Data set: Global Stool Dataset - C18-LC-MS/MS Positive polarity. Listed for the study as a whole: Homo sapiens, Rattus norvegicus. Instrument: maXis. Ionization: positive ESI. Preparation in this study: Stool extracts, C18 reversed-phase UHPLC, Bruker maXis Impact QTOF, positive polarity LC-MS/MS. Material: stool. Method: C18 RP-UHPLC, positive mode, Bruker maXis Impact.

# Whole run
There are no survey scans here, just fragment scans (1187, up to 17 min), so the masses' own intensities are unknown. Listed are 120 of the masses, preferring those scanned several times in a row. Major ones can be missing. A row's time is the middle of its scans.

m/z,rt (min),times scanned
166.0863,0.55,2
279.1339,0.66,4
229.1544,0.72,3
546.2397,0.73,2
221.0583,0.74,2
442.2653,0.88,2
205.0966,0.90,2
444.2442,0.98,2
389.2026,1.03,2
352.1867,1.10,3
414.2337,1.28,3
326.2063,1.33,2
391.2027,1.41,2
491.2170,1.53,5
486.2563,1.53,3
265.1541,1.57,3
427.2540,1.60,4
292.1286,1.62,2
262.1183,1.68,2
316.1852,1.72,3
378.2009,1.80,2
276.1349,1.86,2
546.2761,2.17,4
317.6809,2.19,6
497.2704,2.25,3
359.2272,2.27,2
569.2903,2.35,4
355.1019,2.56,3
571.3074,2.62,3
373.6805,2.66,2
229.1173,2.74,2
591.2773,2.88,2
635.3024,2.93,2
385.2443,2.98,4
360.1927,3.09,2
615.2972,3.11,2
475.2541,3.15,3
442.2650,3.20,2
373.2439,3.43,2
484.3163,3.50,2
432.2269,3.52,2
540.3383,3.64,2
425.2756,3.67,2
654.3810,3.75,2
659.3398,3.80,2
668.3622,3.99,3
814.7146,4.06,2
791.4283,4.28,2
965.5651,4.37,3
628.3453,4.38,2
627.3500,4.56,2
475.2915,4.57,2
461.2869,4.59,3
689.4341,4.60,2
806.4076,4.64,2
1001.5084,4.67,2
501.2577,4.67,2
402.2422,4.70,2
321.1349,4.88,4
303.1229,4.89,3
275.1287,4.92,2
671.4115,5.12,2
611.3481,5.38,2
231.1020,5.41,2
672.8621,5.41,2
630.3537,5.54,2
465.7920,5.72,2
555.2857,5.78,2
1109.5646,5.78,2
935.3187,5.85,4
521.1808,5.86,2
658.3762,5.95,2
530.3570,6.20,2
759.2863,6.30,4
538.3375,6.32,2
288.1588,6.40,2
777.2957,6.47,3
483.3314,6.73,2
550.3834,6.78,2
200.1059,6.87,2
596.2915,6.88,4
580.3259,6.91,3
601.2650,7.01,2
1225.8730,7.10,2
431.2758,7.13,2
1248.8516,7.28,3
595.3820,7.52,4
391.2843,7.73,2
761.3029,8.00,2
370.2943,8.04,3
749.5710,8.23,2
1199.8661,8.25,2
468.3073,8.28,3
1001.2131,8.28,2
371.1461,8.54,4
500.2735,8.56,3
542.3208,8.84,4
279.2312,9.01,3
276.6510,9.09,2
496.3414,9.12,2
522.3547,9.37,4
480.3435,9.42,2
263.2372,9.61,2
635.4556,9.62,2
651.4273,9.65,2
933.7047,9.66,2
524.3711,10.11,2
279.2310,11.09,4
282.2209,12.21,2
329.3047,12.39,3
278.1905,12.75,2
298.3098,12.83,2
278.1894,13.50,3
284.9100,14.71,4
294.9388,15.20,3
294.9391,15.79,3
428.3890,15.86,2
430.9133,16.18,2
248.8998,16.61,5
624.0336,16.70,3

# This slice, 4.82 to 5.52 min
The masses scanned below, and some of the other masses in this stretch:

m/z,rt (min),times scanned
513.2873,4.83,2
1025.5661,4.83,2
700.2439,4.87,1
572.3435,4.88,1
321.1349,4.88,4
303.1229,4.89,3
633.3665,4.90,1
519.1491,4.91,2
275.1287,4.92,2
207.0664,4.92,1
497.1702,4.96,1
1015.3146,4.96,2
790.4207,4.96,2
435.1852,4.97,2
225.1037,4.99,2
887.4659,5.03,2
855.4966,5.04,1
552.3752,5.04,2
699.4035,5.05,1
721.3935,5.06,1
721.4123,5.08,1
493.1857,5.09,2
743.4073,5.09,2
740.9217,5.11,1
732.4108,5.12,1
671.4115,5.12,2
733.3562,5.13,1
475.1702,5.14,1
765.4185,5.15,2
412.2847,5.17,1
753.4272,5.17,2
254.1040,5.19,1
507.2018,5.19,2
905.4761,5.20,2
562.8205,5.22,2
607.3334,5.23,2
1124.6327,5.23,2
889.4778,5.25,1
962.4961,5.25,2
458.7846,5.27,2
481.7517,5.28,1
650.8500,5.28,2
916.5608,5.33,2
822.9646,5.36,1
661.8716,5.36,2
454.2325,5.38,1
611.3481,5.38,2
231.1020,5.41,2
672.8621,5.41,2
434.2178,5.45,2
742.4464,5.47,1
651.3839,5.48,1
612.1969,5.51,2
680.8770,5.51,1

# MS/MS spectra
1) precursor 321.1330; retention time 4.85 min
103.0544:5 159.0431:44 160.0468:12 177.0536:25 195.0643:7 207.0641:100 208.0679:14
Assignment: C17H20O6, seen as [M+H]+. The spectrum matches mycophenolic acid, COc1c(C)c2c(c(O)c1CC=C(C)CCC(=O)O)C(=O)OC2 (MSI level 2).

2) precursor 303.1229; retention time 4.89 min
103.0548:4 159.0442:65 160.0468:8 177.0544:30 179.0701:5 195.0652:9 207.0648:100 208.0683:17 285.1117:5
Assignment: Appears at about the same time as scan 1, and the two masses fit one molecule, C17H20O6, as [M+H]+ there and [M+H-H2O]+ here. [M+H-H2O]+ of C17H20O6: mycophenolic acid, COc1c(C)c2c(c(O)c1CC=C(C)CCC(=O)O)C(=O)OC2, or an isomer much like it. (p = 0.90). Likely class: Isocoumarans.
Structure candidates for C17H20O6 [M+H-H2O]+, most likely first: mycophenolic acid, COc1c(C)c2c(c(O)c1CC=C(C)CCC(=O)O)C(=O)OC2, p=0.43; COc1c(C)c2c(c(O)c1CC=C(C)CCC(=O)O)CC(=O)O2, p=0.03; other, p=0.54

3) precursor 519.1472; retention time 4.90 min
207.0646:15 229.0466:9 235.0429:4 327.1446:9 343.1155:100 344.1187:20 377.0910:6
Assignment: [M+Na]+ of C23H28O12; probably mycophenolic acid acyl glucuronide, COc1c(C)c2c(c(O)c1CC=C(C)CCC(=O)OC1OC(C(=O)O)C(O)C(O)C1O)C(=O)OC2 or a near isomer. (p = 0.73) Likely class: Organooxygen compounds.

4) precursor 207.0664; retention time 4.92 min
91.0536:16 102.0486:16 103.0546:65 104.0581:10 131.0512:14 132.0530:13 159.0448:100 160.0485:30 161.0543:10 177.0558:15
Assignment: Best ion formula, uncertain: C11H11O4+. The call may need more than this one scan.

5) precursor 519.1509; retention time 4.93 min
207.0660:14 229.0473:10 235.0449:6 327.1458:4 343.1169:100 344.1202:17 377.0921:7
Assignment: [M+Na]+ of C23H28O12; probably mycophenolic acid acyl glucuronide, COc1c(C)c2c(c(O)c1CC=C(C)CCC(=O)OC1OC(C(=O)O)C(O)C(O)C1O)C(=O)OC2 or a near isomer. (p = 0.73)

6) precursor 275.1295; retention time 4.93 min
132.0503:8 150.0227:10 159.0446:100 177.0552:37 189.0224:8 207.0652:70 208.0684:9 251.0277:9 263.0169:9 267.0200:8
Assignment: Likely formula C16H18O4 ([M+H]+, ion C16H19O4+). A better scan would help confirm this. (p = 0.71)

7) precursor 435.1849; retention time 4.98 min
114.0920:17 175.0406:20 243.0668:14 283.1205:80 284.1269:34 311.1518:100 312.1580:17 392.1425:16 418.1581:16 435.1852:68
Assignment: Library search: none. Formula candidates: C26H28ClN2O2+, score 0.11. Losses from the precursor: NH3 to 418.1581. Low-mass fragments fit 114.0920 C6H12NO+.

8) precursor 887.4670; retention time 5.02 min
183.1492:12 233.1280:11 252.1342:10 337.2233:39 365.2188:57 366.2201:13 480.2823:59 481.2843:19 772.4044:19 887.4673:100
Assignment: Likely formula C46H62N8O10 ([M+H]+, ion C46H63N8O10+). (p = 0.76)

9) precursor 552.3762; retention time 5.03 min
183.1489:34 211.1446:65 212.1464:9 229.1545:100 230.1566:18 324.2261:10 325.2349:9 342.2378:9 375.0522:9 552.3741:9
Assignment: Likely formula C28H49N5O6 ([M+H]+, ion C28H50N5O6+). (p = 0.77).
Structure candidates for C28H49N5O6 [M+H]+, most likely first: CC(C)CC(N)C(=O)N1CCCC1C(=O)NC(CC(C)C)C(=O)N1CCCC1C(=O)NC(CC(C)C)C(=O)O, p=0.15; CCC(C)C(N)C(=O)N1CCCC1C(=O)NC(C(=O)N1CCCC1C(=O)NC(C(=O)O)C(C)CC)C(C)CC (in silico), p=0.03; other, p=0.82

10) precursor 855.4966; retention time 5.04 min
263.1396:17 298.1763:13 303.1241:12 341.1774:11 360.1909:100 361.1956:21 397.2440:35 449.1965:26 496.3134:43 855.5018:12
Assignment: Best ion formula, uncertain: C43H67N8O10+. (p = 0.79).
Structure candidates for C43H66N8O10 [M+H]+, most likely first: CC(C)C(NC(=O)C(NC(=O)C1CCCN1C(=O)C(N)C(C)O)C(C)C)C(=O)NC(C(=O)N1CCCC1C(=O)N1CCCC1C(=O)NC(Cc1ccccc1)C(=O)O)C(C)C, p=0.23; other, p=0.77

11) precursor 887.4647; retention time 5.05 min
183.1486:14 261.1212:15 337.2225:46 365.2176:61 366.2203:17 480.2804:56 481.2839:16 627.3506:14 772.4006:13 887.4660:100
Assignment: Likely formula C46H62N8O10 ([M+H]+, ion C46H63N8O10+). (p = 0.77) Likely class: Carboxylic acids and derivatives.

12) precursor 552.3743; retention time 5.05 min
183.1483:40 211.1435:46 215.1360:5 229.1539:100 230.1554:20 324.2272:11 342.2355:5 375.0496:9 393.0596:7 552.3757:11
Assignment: Likely formula C28H49N5O6 ([M+H]+, ion C28H50N5O6+). (p = 0.77).
Structure candidates for C28H49N5O6 [M+H]+, most likely first: CC(C)CC(N)C(=O)N1CCCC1C(=O)NC(CC(C)C)C(=O)N1CCCC1C(=O)NC(CC(C)C)C(=O)O, p=0.15; CCC(C)C(N)C(=O)N1CCCC1C(=O)NC(C(=O)N1CCCC1C(=O)NC(C(=O)O)C(C)CC)C(C)CC (in silico), p=0.03; other, p=0.82

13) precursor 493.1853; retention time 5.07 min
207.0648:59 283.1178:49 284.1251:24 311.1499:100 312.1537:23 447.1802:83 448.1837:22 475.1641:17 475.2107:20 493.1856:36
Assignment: Best ion formula, uncertain: C21H29N6O6S+. (p = 0.59).
Structure candidates for C21H28N6O6S [M+H]+, most likely first: CCCc1nn(C)c2c(=O)[nH]c(-c3cc(S(=O)(=O)NCCNCC(=O)O)ccc3OCC)nc12, p=0.10; CCCc1nc(C)c2c(=O)[nH]c(-c3cc(S(=O)(=O)NCCNCC(=O)O)ccc3OCC)nn12, p=0.06; other, p=0.84

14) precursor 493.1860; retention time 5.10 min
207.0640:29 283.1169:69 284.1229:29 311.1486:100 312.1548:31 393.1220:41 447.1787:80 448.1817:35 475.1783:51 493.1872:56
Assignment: Best ion formula, uncertain: C21H29N6O6S+. (p = 0.56)

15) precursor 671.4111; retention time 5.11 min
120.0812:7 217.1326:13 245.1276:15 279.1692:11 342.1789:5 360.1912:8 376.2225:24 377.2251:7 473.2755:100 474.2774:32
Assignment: [M+H]+ of C35H54N6O7; a weak lead is CC(C)CC(NC(=O)C(Cc1ccccc1)NC(=O)C1CCCN1C(=O)C1CCCN1C(=O)C(NC(=O)C(N)C(C)C)C(C)C)C(=O)O or something close to it. (p = 0.58) Likely class: Polypeptides.

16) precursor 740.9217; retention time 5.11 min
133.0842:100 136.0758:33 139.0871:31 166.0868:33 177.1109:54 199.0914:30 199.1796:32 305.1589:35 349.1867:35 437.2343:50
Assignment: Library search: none. Formula: undetermined. Low-mass fragments fit 166.0868 C9H12NO2+, 139.0871 C7H11N2O+, 136.0758 C8H10NO+. Possible markers: 136.0758 (tyrosine immonium).

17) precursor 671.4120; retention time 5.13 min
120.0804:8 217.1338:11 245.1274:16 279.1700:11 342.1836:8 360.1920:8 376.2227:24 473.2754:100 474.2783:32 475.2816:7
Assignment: [M+H]+ of C35H54N6O7; a weak lead is CC(C)CC(NC(=O)C(Cc1ccccc1)NC(=O)C1CCCN1C(=O)C1CCCN1C(=O)C(NC(=O)C(N)C(C)C)C(C)C)C(=O)O or something close to it. (p = 0.58) Likely class: Polypeptides.

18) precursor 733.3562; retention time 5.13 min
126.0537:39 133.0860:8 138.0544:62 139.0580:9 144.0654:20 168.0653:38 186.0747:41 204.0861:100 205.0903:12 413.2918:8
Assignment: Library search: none. Formula: undetermined. Low-mass fragments fit 144.0654 C6H10NO3+, 133.0860 C6H13O3+.

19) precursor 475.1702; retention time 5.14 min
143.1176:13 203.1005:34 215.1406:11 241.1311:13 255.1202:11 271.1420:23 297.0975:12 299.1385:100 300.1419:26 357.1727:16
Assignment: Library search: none. Formula: undetermined. Losses from the precursor: C6H8O6 to 299.1385.

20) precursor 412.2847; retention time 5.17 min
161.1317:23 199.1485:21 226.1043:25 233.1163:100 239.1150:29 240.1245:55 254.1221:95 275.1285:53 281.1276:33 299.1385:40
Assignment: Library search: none. Formula: undetermined. Low-mass fragments fit 161.1317 C12H17+.

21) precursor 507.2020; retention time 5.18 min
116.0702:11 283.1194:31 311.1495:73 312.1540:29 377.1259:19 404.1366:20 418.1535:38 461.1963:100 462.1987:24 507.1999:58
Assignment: Likely formula C22H30N6O6S ([M+H]+, ion C22H31N6O6S+). (p = 0.91). Likely class: Carboxylic acids and derivatives.
Structure candidates for C22H30N6O6S [M+H]+, most likely first: CCCc1nn(C)c2c(=O)[nH]c(-c3cc(S(=O)(=O)NCCN(C)CC(=O)O)ccc3OCC)nc12 (in silico), p=0.13; other, p=0.87

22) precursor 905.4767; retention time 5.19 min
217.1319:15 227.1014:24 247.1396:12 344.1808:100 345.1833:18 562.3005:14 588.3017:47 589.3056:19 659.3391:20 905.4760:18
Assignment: [M+H]+ of C46H64N8O11; a weak lead is CC(NC(=O)C(NC(=O)C(N)Cc1ccccc1)C(C)C)C(=O)N1CCCC1C(=O)NC(Cc1ccccc1)C(=O)N1CCCC1C(=O)NC(CCC(=O)O)C(=O)NC(C(=O)O)C(C)C or something close to it. (p = 0.65) Likely class: Carboxylic acids and derivatives.

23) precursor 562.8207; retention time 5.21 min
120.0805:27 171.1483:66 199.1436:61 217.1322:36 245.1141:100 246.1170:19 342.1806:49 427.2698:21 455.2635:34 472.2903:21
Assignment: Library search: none. Formula: undetermined. Low-mass fragments fit 120.0805 C8H10N+. Possible markers: 120.0805 (phenylalanine immonium).

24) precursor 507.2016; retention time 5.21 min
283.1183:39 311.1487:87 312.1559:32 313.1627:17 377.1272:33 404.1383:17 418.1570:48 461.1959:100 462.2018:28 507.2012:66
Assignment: Likely formula C22H30N6O6S ([M+H]+, ion C22H31N6O6S+). (p = 0.88).
Structure candidates for C22H30N6O6S [M+H]+, most likely first: CCCc1nn(C)c2c(=O)[nH]c(-c3cc(S(=O)(=O)NCCN(C)CC(=O)O)ccc3OCC)nc12 (in silico), p=0.13; other, p=0.87

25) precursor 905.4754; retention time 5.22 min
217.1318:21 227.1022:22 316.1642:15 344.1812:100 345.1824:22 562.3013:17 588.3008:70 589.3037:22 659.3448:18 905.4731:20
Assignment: [M+H]+ of C46H64N8O11; a weak lead is CC(NC(=O)C(NC(=O)C(N)Cc1ccccc1)C(C)C)C(=O)N1CCCC1C(=O)NC(Cc1ccccc1)C(=O)N1CCCC1C(=O)NC(CCC(=O)O)C(=O)NC(C(=O)O)C(C)C or something close to it. (p = 0.65) Likely class: Carboxylic acids and derivatives.

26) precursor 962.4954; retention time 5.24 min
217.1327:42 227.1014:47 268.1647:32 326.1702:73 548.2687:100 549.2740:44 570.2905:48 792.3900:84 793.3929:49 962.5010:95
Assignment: Likely formula C48H67N9O12 ([M+H]+, ion C48H68N9O12+). (p = 0.84). Likely class: Carboxylic acids and derivatives.
Structure candidates for C48H67N9O12 [M+H]+, most likely first: CC(NC(=O)C(N)C(C)C)C(=O)N1CCCC1C(=O)NC(Cc1ccccc1)C(=O)N1CCCC1C(=O)NC(CCC(=O)O)C(=O)NC(C(=O)NC(Cc1ccccc1)C(=O)NCC(=O)O)C(C)C (in silico), p=0.14; other, p=0.86

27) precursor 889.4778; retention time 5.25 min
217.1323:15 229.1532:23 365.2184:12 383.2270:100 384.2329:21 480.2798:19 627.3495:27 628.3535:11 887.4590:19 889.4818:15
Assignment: [M+H]+ of C46H64N8O10; a weak lead is CCC(C)C(NC(=O)C1CCCN1C(=O)CNC(=O)C1CCCN1C(=O)C(Cc1ccccc1)NC(=O)C1CCCN1C(=O)C(Cc1ccc(O)cc1)NC(=O)C(N)C(C)C)C(=O)O or something close to it. (p = 0.51). Likely class: Carboxylic acids and derivatives.
Structure candidates for C46H64N8O10 [M+H]+, most likely first: CCC(C)C(NC(=O)C1CCCN1C(=O)CNC(=O)C1CCCN1C(=O)C(Cc1ccccc1)NC(=O)C1CCCN1C(=O)C(Cc1ccc(O)cc1)NC(=O)C(N)C(C)C)C(=O)O, p=0.38; other, p=0.62

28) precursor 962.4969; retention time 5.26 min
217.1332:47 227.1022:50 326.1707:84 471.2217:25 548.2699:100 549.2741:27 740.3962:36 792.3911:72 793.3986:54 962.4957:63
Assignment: Likely formula C48H67N9O12 ([M+H]+, ion C48H68N9O12+). (p = 0.84). Likely class: Carboxylic acids and derivatives.
Structure candidates for C48H67N9O12 [M+H]+, most likely first: CC(NC(=O)C(N)C(C)C)C(=O)N1CCCC1C(=O)NC(Cc1ccccc1)C(=O)N1CCCC1C(=O)NC(CCC(=O)O)C(=O)NC(C(=O)NC(Cc1ccccc1)C(=O)NCC(=O)O)C(C)C (in silico), p=0.14; other, p=0.86

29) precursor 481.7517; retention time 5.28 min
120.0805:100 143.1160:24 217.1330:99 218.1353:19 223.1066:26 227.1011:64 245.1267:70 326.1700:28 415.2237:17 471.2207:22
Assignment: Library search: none. Formula: undetermined. Low-mass fragments fit 120.0805 C8H10N+. Possible markers: 120.0805 (phenylalanine immonium).

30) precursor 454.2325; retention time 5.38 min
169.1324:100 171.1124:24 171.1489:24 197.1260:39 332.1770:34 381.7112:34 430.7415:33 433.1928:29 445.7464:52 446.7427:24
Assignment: Best ion formula, uncertain: C25H32N3O5+. Much of the strong signal is not assigned to this ion.

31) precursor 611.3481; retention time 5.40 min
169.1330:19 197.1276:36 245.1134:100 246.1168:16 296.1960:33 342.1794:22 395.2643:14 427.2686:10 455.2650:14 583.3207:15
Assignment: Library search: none. Formula: undetermined.

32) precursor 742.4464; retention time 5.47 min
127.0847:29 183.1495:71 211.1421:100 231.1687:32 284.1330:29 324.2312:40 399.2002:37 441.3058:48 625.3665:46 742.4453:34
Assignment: [M+H]+ of C38H59N7O8; a weak lead is CCC(C)C(NC(=O)C1CCCN1C(=O)C(Cc1ccccc1)NC(=O)C1CCCN1C(=O)CN)C(=O)NC(CC(C)C)C(=O)NC(C(=O)O)C(C)C or something close to it. (p = 0.51)

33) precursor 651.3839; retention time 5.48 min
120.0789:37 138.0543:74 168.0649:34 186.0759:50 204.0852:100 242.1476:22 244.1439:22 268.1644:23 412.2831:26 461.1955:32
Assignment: Best ion formula, uncertain: C34H55N2O10+. (p = 0.58)

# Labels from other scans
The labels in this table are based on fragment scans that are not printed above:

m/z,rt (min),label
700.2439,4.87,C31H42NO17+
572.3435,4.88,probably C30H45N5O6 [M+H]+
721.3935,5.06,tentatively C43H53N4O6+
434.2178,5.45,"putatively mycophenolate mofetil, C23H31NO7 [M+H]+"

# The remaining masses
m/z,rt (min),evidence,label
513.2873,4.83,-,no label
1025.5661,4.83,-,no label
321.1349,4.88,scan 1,"putatively mycophenolic acid, C17H20O6 [M+H]+"
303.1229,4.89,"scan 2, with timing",probably [M+H-H2O]+ of the molecule that gives 321.1349 (putatively mycophenolic acid)
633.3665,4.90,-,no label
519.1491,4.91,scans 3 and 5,"likely mycophenolic acid acyl glucuronide or an isomer, C23H28O12 [M+Na]+"
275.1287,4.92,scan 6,probably C16H18O4 [M+H]+
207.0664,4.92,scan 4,tentatively C11H11O4+
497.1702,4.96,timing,probably [M+H]+ of the molecule that gives 519.1491 (likely mycophenolic acid acyl glucuronide or an isomer)
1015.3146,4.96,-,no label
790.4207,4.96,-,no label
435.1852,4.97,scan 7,no label
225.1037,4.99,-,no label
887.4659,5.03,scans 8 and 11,probably C46H62N8O10 [M+H]+
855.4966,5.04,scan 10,tentatively C43H67N8O10+
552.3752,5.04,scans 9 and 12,probably C28H49N5O6 [M+H]+
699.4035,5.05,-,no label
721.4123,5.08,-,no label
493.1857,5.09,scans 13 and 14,tentatively C21H29N6O6S+
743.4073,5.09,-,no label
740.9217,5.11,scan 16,no label
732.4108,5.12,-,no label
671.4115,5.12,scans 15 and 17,"tentatively CC(C)CC(NC(=O)C(Cc1ccccc1)NC(=O)C1CCCN1C(=O)C1CCCN1C(=O)C(NC(=O)C(N)C(C)C)C(C)C)C(=O)O or an isomer, C35H54N6O7 [M+H]+"
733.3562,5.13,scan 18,no label
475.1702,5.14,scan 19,no label
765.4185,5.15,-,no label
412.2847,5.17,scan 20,no label
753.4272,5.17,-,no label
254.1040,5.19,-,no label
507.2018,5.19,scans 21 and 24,probably C22H30N6O6S [M+H]+
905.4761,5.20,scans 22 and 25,"tentatively CC(NC(=O)C(NC(=O)C(N)Cc1ccccc1)C(C)C)C(=O)N1CCCC1C(=O)NC(Cc1ccccc1)C(=O)N1CCCC1C(=O)NC(CCC(=O)O)C(=O)NC(C(=O)O)C(C)C or an isomer, C46H64N8O11 [M+H]+"
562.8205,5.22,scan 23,no label
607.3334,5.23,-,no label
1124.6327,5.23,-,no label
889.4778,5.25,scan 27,"tentatively CCC(C)C(NC(=O)C1CCCN1C(=O)CNC(=O)C1CCCN1C(=O)C(Cc1ccccc1)NC(=O)C1CCCN1C(=O)C(Cc1ccc(O)cc1)NC(=O)C(N)C(C)C)C(=O)O or an isomer, C46H64N8O10 [M+H]+"
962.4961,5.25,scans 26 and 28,probably C48H67N9O12 [M+H]+
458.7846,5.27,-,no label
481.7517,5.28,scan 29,no label
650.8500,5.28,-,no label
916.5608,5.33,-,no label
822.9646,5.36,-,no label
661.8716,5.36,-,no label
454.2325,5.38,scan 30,tentatively C25H32N3O5+ (the spectrum may be mixed)
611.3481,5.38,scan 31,no label
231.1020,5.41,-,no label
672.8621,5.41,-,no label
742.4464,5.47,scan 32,"tentatively CCC(C)C(NC(=O)C1CCCN1C(=O)C(Cc1ccccc1)NC(=O)C1CCCN1C(=O)CN)C(=O)NC(CC(C)C)C(=O)NC(C(=O)O)C(C)C or an isomer, C38H59N7O8 [M+H]+"
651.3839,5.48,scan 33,tentatively C34H55N2O10+
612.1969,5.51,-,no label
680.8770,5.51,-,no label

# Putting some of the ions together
- At 4.88 min, 2 masses probably come from one molecule, putatively mycophenolic acid (C17H20O6): 321.1349 [M+H]+ and 303.1229 [M+H-H2O]+.
- At 4.91 min, 2 masses probably come from one molecule, likely mycophenolic acid acyl glucuronide or an isomer (C23H28O12): 519.1491 [M+Na]+ and 497.1702 [M+H]+.